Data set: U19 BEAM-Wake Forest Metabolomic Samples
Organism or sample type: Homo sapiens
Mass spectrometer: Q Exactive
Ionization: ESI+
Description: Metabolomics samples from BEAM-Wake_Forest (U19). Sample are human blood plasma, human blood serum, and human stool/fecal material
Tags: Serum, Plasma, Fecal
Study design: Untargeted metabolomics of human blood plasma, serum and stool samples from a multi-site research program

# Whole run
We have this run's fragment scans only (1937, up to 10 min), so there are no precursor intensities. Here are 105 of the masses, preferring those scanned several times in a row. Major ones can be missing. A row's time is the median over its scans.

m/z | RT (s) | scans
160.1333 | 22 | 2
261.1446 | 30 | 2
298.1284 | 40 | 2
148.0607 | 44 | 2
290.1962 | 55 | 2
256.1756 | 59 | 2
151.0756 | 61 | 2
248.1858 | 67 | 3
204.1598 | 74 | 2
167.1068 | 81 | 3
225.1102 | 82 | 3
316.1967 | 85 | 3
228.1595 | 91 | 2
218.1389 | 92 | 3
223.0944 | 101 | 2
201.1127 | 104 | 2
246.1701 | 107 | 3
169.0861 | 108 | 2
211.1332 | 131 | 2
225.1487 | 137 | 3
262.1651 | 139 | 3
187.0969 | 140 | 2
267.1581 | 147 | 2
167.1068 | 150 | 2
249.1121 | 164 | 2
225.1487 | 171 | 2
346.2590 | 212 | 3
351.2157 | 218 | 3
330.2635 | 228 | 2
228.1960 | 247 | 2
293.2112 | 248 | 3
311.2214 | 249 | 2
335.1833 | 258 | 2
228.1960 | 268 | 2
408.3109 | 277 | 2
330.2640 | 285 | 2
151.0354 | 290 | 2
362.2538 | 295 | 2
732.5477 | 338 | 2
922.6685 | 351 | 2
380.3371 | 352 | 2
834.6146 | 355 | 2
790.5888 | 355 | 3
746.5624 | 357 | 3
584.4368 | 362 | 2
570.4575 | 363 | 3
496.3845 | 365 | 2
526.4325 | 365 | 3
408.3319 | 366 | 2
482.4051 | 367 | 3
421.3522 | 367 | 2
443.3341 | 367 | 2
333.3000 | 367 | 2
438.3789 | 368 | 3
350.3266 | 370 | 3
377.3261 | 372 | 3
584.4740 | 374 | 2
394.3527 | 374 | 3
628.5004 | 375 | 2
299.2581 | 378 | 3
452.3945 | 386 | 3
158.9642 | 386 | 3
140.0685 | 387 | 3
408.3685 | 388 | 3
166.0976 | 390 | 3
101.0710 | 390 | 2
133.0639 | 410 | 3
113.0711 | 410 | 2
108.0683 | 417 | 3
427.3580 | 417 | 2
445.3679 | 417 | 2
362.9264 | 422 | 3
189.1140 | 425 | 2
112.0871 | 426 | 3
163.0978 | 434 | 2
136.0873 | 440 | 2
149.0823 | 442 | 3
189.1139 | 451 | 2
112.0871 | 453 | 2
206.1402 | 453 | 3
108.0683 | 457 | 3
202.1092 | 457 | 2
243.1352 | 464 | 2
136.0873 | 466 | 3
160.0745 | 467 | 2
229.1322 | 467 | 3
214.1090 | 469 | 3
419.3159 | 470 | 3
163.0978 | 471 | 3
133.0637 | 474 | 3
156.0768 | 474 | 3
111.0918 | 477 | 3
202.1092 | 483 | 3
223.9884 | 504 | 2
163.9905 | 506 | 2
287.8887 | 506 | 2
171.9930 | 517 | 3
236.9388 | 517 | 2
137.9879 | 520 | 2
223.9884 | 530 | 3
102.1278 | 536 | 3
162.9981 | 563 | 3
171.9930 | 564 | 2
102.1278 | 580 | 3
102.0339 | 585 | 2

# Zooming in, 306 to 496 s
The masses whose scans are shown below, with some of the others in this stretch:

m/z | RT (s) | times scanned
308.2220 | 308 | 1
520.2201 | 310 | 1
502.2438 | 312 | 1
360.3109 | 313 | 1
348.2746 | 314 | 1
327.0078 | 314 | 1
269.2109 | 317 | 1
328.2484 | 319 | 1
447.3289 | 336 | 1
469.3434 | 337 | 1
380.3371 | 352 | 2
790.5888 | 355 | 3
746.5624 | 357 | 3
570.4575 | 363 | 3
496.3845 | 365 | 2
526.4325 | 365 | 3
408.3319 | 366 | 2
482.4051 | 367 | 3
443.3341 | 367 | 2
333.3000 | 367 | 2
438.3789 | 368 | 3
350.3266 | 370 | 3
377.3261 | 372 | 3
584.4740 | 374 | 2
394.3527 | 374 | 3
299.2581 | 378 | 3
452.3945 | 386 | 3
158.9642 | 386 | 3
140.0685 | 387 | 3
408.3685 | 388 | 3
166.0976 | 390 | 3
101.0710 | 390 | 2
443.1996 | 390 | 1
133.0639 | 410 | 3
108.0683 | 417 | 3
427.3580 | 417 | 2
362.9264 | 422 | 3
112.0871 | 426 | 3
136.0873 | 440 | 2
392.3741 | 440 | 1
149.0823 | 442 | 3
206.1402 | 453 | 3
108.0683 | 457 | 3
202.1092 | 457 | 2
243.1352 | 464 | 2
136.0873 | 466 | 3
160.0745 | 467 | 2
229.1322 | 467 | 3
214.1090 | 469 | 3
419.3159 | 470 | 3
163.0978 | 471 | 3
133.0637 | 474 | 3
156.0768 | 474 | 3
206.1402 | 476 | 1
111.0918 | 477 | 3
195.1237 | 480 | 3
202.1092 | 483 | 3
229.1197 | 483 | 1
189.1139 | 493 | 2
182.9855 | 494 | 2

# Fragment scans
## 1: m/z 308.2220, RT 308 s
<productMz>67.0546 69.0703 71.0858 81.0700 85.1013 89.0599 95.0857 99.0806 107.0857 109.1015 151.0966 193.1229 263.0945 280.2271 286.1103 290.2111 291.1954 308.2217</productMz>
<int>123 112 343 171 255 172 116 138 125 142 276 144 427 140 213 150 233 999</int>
Ion formula probably C18H30NO3+.
Assigned peaks: m/z 67.0546 C5H7+; m/z 69.0703 C5H9+; m/z 71.0858 C5H11+; m/z 81.0700 C6H9+; m/z 85.1013 C6H13+; m/z 95.0857 C7H11+; m/z 99.0806 C6H11O+; m/z 107.0857 C8H11+; m/z 109.1015 C8H13+; m/z 193.1229 C12H17O2+; m/z 280.2271 C17H30NO2+; m/z 290.2111 C18H28NO2+; m/z 291.1954 C18H27O3+; m/z 308.2217 C18H30NO3+ precursor

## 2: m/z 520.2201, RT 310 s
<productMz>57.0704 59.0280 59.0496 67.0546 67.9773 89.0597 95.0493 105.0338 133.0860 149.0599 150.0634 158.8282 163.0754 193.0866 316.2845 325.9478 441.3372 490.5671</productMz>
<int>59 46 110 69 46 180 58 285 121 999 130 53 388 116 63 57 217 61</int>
Low-mass fragments fit 133.0860 C6H13O3+, 95.0493 C6H7O+, 89.0597 C4H9O2+, 67.0546 C5H7+, 59.0496 C3H7O+, 57.0704 C4H9+.

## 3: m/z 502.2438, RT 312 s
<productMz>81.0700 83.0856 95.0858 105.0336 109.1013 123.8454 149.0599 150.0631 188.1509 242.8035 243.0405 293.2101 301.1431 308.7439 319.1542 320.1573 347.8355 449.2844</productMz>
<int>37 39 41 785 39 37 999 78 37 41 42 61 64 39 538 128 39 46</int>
Ion C27H36NO8+, likely [M+NH4]+ of C27H32O8; structure open.
Possible structures for C27H32O8 [M+NH4]+ (probability): O=C(CCCCCCCC(=O)OCCOC(=O)c1ccccc1)OCCOC(=O)c1ccccc1 (in silico): 0.17; none of these: 0.83
Assigned peaks: m/z 95.0858 C7H11+; m/z 105.0336 C7H5O+; m/z 149.0599 C9H9O2+; m/z 301.1431 C18H21O4+; m/z 319.1542 C18H23O5+

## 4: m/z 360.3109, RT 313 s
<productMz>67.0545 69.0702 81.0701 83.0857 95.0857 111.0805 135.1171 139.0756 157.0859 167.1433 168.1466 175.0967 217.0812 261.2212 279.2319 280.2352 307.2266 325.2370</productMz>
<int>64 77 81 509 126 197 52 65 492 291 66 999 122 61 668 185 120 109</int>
Ion C20H42NO4+, likely [M+NH4]+ of C20H38O4; structure open. Class: Fatty Acyls.
Assigned peaks: m/z 67.0545 C5H7+; m/z 69.0702 C5H9+; m/z 81.0701 C6H9+; m/z 83.0857 C6H11+; m/z 95.0857 C7H11+; m/z 111.0805 C7H11O+; m/z 135.1171 C10H15+; m/z 139.0756 C8H11O2+; m/z 157.0859 C8H13O3+; m/z 167.1433 C11H19O+; m/z 175.0967 C8H15O4+; m/z 261.2212 C18H29O+; m/z 279.2319 C18H31O2+

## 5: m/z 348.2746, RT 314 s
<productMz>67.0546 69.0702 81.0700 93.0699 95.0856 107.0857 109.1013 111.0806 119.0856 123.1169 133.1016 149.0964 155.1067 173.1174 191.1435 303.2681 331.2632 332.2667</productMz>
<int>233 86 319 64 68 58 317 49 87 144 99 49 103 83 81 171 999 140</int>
Ion formula probably C18H38NO5+. Another ion of the same compound would help confirm this. Much of the strong signal is not assigned to this ion.

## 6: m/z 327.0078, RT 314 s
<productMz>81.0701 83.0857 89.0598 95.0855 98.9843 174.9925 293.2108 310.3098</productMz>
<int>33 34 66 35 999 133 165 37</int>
The ion is C9H19Cl3O4P+. Class: Organic phosphoric acids and derivatives.
Possible structures for C9H18Cl3O4P [M+H]+ (probability): Tris(1-chloro-2-propyl)phosphate, CC(CCl)OP(=O)(OC(C)CCl)OC(C)CCl: 0.28; bis(1-chloropropan-2-yl) 2-chloropropyl phosphate, CC(Cl)COP(=O)(OC(C)CCl)OC(C)CCl: 0.05; Tris(2-chloropropyl) phosphate, CC(Cl)COP(=O)(OCC(C)Cl)OCC(C)Cl: 0.04; none of these: 0.63

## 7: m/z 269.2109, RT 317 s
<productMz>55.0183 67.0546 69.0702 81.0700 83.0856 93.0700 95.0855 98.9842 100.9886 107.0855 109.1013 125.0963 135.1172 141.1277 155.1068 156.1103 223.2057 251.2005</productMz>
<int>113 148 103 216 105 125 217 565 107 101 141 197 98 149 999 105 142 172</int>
A weak lead: FA 16:2;O, C16H28O3, [M+H]+.
Assigned peaks: m/z 55.0183 C3H3O+; m/z 67.0546 C5H7+; m/z 69.0702 C5H9+; m/z 81.0700 C6H9+; m/z 83.0856 C6H11+; m/z 93.0700 C7H9+; m/z 95.0855 C7H11+; m/z 107.0855 C8H11+; m/z 109.1013 C8H13+; m/z 125.0963 C8H13O+; m/z 135.1172 C10H15+; m/z 141.1277 C9H17O+; m/z 155.1068 C9H15O2+; m/z 223.2057 C15H27O+; m/z 251.2005 C16H27O2+

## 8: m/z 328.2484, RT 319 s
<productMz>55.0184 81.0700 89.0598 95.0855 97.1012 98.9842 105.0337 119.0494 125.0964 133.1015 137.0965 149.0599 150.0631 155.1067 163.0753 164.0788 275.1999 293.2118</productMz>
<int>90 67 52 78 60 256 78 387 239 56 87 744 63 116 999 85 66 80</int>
Ion C18H34NO4+, likely [M+NH4]+ of C18H30O4; structure open.
Assigned peaks: m/z 55.0184 C3H3O+; m/z 81.0700 C6H9+; m/z 95.0855 C7H11+; m/z 97.1012 C7H13+; m/z 105.0337 C7H5O+; m/z 119.0494 C8H7O+; m/z 125.0964 C8H13O+; m/z 133.1015 C10H13+; m/z 137.0965 C9H13O+; m/z 149.0599 C9H9O2+; m/z 155.1067 C9H15O2+; m/z 163.0753 C10H11O2+; m/z 293.2118 C18H29O3+

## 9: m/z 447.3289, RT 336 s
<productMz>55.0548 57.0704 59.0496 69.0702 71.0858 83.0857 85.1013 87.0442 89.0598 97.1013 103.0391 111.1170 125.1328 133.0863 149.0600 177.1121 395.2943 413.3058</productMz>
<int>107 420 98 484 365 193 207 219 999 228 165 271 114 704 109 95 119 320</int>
Ion formula probably C22H48NaO7+. Another ion of the same compound would help confirm this.
Assigned peaks: m/z 55.0548 C4H7+; m/z 57.0704 C4H9+; m/z 59.0496 C3H7O+; m/z 69.0702 C5H9+; m/z 71.0858 C5H11+; m/z 83.0857 C6H11+; m/z 85.1013 C6H13+; m/z 87.0442 C4H7O2+; m/z 89.0598 C4H9O2+; m/z 97.1013 C7H13+; m/z 103.0391 C4H7O3+; m/z 111.1170 C8H15+; m/z 125.1328 C9H17+; m/z 133.0863 C6H13O3+; m/z 177.1121 C8H17O4+

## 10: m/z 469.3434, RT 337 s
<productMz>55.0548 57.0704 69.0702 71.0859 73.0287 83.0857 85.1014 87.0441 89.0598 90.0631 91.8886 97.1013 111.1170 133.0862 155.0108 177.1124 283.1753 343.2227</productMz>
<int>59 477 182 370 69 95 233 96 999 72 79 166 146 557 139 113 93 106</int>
Low-mass fragments fit 133.0862 C6H13O3+, 111.1170 C8H15+, 97.1013 C7H13+, 89.0598 C4H9O2+, 87.0441 C4H7O2+, 85.1014 C6H13+, 83.0857 C6H11+, 73.0287 C3H5O2+, 71.0859 C5H11+, 69.0702 C5H9+, 57.0704 C4H9+, 55.0548 C4H7+.

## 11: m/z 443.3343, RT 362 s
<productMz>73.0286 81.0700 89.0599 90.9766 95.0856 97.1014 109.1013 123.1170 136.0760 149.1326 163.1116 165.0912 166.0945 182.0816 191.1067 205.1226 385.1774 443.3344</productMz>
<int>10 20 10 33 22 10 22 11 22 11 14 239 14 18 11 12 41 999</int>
Ion C23H48NaO6+, likely [M+Na]+ of C23H48O6; structure open. Class: Organooxygen compounds. Another ion of the same compound would help confirm this.
Assigned peaks: m/z 73.0286 C3H5O2+; m/z 81.0700 C6H9+; m/z 95.0856 C7H11+; m/z 97.1014 C7H13+; m/z 109.1013 C8H13+; m/z 123.1170 C9H15+; m/z 149.1326 C11H17+; m/z 163.1116 C11H15O+; m/z 165.0912 C10H13O2+; m/z 443.3344 C23H48NaO6+ precursor

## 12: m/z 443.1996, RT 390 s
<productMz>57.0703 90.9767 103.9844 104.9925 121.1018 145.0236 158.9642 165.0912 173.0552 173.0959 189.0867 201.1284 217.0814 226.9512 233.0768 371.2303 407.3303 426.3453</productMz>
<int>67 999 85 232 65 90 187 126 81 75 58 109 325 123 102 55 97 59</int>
Low-mass fragments fit 173.0959 C12H13O+, 165.0912 C10H13O2+, 121.1018 C9H13+, 57.0703 C4H9+.

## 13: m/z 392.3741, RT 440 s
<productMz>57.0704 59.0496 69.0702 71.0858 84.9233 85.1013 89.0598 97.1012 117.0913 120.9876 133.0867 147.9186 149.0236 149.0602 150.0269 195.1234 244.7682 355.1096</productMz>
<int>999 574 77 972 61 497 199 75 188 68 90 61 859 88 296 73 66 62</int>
Ion C22H50NO4+, likely [M+NH4]+ of C22H46O4; structure open. Class: Organooxygen compounds.
Possible structures for C22H46O4 [M+NH4]+ (probability): CCCCCCCCCCCCCOCC(C)OCC(C)OCC(C)O (in silico): 0.10; none of these: 0.90
Assigned peaks: m/z 57.0704 C4H9+; m/z 59.0496 C3H7O+; m/z 69.0702 C5H9+; m/z 71.0858 C5H11+; m/z 85.1013 C6H13+; m/z 97.1012 C7H13+; m/z 117.0913 C6H13O2+

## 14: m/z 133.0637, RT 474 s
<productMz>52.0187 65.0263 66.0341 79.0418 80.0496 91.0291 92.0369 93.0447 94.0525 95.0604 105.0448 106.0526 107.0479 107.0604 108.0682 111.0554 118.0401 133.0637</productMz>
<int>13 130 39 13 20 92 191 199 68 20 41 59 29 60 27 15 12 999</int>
Losses from the precursor: HCN to 106.0526. Low-mass fragments fit 118.0401 C6H4N3+, 105.0448 C6H5N2+, 93.0447 C5H5N2+, 91.0291 C5H3N2+, 66.0341 C4H4N+.

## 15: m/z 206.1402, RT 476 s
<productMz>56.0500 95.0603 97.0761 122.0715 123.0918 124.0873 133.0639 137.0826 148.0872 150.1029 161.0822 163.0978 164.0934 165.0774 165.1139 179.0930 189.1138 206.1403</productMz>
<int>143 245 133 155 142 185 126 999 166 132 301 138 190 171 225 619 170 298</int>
Ion formula probably C10H16N5+.
Assigned peaks: m/z 56.0500 C3H6N+; m/z 95.0603 C5H7N2+; m/z 97.0761 C5H9N2+; m/z 122.0715 C6H8N3+; m/z 123.0918 C7H11N2+; m/z 124.0873 C6H10N3+; m/z 133.0639 C7H7N3+•; m/z 137.0826 C6H9N4+; m/z 148.0872 C8H10N3+; m/z 150.1029 C8H12N3+; m/z 161.0822 C8H9N4+; m/z 163.0978 C8H11N4+; m/z 164.0934 C7H10N5+; m/z 165.1139 C8H13N4+; m/z 189.1138 C10H13N4+; m/z 206.1403 C10H16N5+ precursor

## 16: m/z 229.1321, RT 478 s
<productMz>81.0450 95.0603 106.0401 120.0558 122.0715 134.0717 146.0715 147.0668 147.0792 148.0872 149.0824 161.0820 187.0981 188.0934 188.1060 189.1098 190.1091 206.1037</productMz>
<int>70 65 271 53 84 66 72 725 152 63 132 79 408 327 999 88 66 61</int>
Low-mass fragments fit 161.0820 C8H9N4+, 95.0603 C5H7N2+, 81.0450 C4H5N2+.

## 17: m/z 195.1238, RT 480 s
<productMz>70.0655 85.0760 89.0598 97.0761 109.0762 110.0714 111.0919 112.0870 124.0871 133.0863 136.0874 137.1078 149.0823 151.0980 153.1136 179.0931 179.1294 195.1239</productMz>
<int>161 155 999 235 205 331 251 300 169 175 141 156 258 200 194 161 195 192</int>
Ion formula probably C9H15N4O+. Another ion of the same compound would help confirm this.
Assigned peaks: m/z 70.0655 C4H8N+; m/z 85.0760 C4H9N2+; m/z 97.0761 C5H9N2+; m/z 109.0762 C6H9N2+; m/z 110.0714 C5H8N3+; m/z 111.0919 C6H11N2+; m/z 112.0870 C5H10N3+; m/z 124.0871 C6H10N3+; m/z 136.0874 C7H10N3+; m/z 137.1078 C8H13N2+; m/z 149.0823 C7H9N4+; m/z 151.0980 C7H11N4+; m/z 153.1136 C7H13N4+; m/z 179.0931 C8H11N4O+; m/z 195.1239 C9H15N4O+ precursor

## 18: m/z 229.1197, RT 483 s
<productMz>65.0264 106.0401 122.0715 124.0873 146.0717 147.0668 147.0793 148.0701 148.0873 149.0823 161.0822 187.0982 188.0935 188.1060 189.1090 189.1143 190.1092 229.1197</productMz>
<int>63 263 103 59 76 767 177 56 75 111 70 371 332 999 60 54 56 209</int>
Ion formula probably C11H13N6+.
Assigned peaks: m/z 106.0401 C5H4N3+; m/z 122.0715 C6H8N3+; m/z 124.0873 C6H10N3+; m/z 146.0717 C8H8N3+; m/z 147.0668 C7H7N4+; m/z 147.0793 C8H9N3+•; m/z 148.0873 C8H10N3+; m/z 149.0823 C7H9N4+; m/z 161.0822 C8H9N4+; m/z 187.0982 C10H11N4+; m/z 188.0935 C9H10N5+; m/z 188.1060 C10H12N4+•; m/z 189.1143 C10H13N4+; m/z 190.1092 C9H12N5+; m/z 229.1197 C11H13N6+ precursor

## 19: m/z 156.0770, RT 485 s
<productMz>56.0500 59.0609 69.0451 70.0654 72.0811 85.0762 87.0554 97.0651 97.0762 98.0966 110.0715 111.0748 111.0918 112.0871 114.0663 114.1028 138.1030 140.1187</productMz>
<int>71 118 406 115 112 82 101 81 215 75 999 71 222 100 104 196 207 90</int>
[M+H]+ of C6H9N3O2; best candidate, uncertain: histidine, NC(Cc1c[nH]cn1)C(=O)O.
Possible structures for C6H9N3O2 [M+H]+ (probability): histidine, NC(Cc1c[nH]cn1)C(=O)O: 0.62; none of these: 0.38
Assigned peaks: m/z 56.0500 C3H6N+; m/z 59.0609 C2H7N2+; m/z 69.0451 C3H5N2+; m/z 70.0654 C4H8N+; m/z 72.0811 C4H10N+; m/z 85.0762 C4H9N2+; m/z 87.0554 C3H7N2O+; m/z 97.0762 C5H9N2+; m/z 110.0715 C5H8N3+; m/z 112.0871 C5H10N3+; m/z 114.0663 C4H8N3O+

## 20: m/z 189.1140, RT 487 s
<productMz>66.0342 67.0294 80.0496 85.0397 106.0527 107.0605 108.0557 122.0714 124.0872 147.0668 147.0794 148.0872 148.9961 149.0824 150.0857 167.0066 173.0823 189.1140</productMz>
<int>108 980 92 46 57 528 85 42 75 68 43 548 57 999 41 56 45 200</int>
Ion formula probably C10H13N4+. This scan alone may not settle the call.
Assigned peaks: m/z 66.0342 C4H4N+; m/z 67.0294 C3H3N2+; m/z 80.0496 C5H6N+; m/z 107.0605 C6H7N2+; m/z 108.0557 C5H6N3+; m/z 122.0714 C6H8N3+; m/z 124.0872 C6H10N3+; m/z 147.0668 C7H7N4+; m/z 148.0872 C8H10N3+; m/z 149.0824 C7H9N4+; m/z 173.0823 C9H9N4+; m/z 189.1140 C10H13N4+ precursor

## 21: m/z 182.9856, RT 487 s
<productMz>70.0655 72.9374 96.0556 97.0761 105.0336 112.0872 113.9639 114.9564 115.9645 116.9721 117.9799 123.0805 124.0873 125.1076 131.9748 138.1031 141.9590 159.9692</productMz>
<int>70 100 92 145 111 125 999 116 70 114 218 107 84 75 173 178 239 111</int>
Likely inorganic or metal-containing ion.

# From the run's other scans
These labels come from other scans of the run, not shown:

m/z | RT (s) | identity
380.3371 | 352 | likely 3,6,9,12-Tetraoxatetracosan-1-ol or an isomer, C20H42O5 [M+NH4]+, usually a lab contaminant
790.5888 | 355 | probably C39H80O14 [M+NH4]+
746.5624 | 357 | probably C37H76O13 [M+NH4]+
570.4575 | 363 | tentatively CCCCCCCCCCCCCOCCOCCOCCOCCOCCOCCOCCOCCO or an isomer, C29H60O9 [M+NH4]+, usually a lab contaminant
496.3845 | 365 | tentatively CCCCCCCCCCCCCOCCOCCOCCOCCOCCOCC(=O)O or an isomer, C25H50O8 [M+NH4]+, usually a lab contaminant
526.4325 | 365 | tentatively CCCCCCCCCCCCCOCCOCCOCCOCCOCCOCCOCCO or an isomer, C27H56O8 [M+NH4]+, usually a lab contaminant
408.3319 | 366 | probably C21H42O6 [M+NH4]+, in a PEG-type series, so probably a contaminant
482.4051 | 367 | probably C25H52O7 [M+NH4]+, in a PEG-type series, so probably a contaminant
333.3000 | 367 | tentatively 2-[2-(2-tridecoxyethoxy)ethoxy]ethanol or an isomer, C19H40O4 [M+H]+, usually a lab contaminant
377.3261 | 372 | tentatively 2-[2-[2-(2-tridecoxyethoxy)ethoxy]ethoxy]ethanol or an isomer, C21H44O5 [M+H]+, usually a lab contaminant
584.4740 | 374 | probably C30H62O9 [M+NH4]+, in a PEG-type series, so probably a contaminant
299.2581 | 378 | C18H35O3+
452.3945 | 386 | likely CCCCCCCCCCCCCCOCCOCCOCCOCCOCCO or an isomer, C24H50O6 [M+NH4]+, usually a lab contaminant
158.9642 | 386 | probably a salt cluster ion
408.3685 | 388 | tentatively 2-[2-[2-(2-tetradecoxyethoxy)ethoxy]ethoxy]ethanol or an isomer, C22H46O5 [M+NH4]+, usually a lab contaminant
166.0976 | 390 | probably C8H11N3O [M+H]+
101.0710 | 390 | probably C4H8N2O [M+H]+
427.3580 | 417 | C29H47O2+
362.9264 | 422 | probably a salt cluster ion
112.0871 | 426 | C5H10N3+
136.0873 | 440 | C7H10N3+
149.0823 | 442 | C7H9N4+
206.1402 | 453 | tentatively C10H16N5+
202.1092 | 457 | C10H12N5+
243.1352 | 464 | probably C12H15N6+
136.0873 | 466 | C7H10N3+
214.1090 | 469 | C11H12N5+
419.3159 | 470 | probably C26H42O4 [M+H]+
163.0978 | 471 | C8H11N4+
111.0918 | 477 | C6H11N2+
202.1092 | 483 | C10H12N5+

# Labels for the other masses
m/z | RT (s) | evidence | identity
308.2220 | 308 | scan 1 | tentatively C18H30NO3+
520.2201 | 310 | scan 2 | unlabelled
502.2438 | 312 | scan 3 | probably C27H32O8 [M+NH4]+
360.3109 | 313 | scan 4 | probably C20H38O4 [M+NH4]+
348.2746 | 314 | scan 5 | tentatively C18H38NO5+ (the spectrum may be mixed)
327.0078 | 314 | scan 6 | C9H19Cl3O4P+
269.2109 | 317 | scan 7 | tentatively FA 16:2;O, C16H28O3 [M+H]+
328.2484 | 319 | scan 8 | probably C18H30O4 [M+NH4]+
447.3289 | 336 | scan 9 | tentatively C22H48NaO7+
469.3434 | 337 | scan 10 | unlabelled
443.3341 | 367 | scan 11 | probably C23H48O6 [M+Na]+, in a PEG-type series, so probably a contaminant
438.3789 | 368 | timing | probably [M+NH4]+ of the molecule that gives 443.3341 (C23H48O6), in a PEG-type series, so probably a contaminant
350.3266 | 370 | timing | probably [M+NH4]+ of the molecule that gives 333.3000 (tentatively 2-[2-(2-tridecoxyethoxy)ethoxy]ethanol or an isomer), usually a lab contaminant
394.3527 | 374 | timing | probably [M+NH4]+ of the molecule that gives 377.3261 (C21H44O5), usually a lab contaminant
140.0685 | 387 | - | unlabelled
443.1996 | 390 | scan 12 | unlabelled
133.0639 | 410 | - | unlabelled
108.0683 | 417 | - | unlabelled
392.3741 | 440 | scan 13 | probably C22H46O4 [M+NH4]+
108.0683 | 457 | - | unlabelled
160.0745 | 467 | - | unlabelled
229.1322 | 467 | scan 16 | unlabelled
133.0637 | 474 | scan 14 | unlabelled
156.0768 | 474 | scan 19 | tentatively histidine, C6H9N3O2 [M+H]+
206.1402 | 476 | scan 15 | tentatively C10H16N5+
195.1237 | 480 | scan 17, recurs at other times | tentatively C9H15N4O+ (perhaps background, or a peak's tail)
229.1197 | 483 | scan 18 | tentatively C11H13N6+
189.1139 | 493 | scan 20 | tentatively C10H13N4+
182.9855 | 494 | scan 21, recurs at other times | probably an inorganic or metal-containing ion (perhaps background, or a peak's tail)

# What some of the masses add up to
- At 367 s, 2 masses probably come from one molecule, C23H48O6, in a PEG-type series, so probably a contaminant: 443.3341 [M+Na]+ and 438.3789 [M+NH4]+.
- At 367 s, 2 masses probably come from one molecule, tentatively 2-[2-(2-tridecoxyethoxy)ethoxy]ethanol or an isomer (C19H40O4), usually a lab contaminant: 333.3000 [M+H]+ and 350.3266 [M+NH4]+.
- At 372 s, 2 masses probably come from one molecule, tentatively 2-[2-[2-(2-tridecoxyethoxy)ethoxy]ethoxy]ethanol or an isomer (C21H44O5), usually a lab contaminant: 377.3261 [M+H]+ and 394.3527 [M+NH4]+.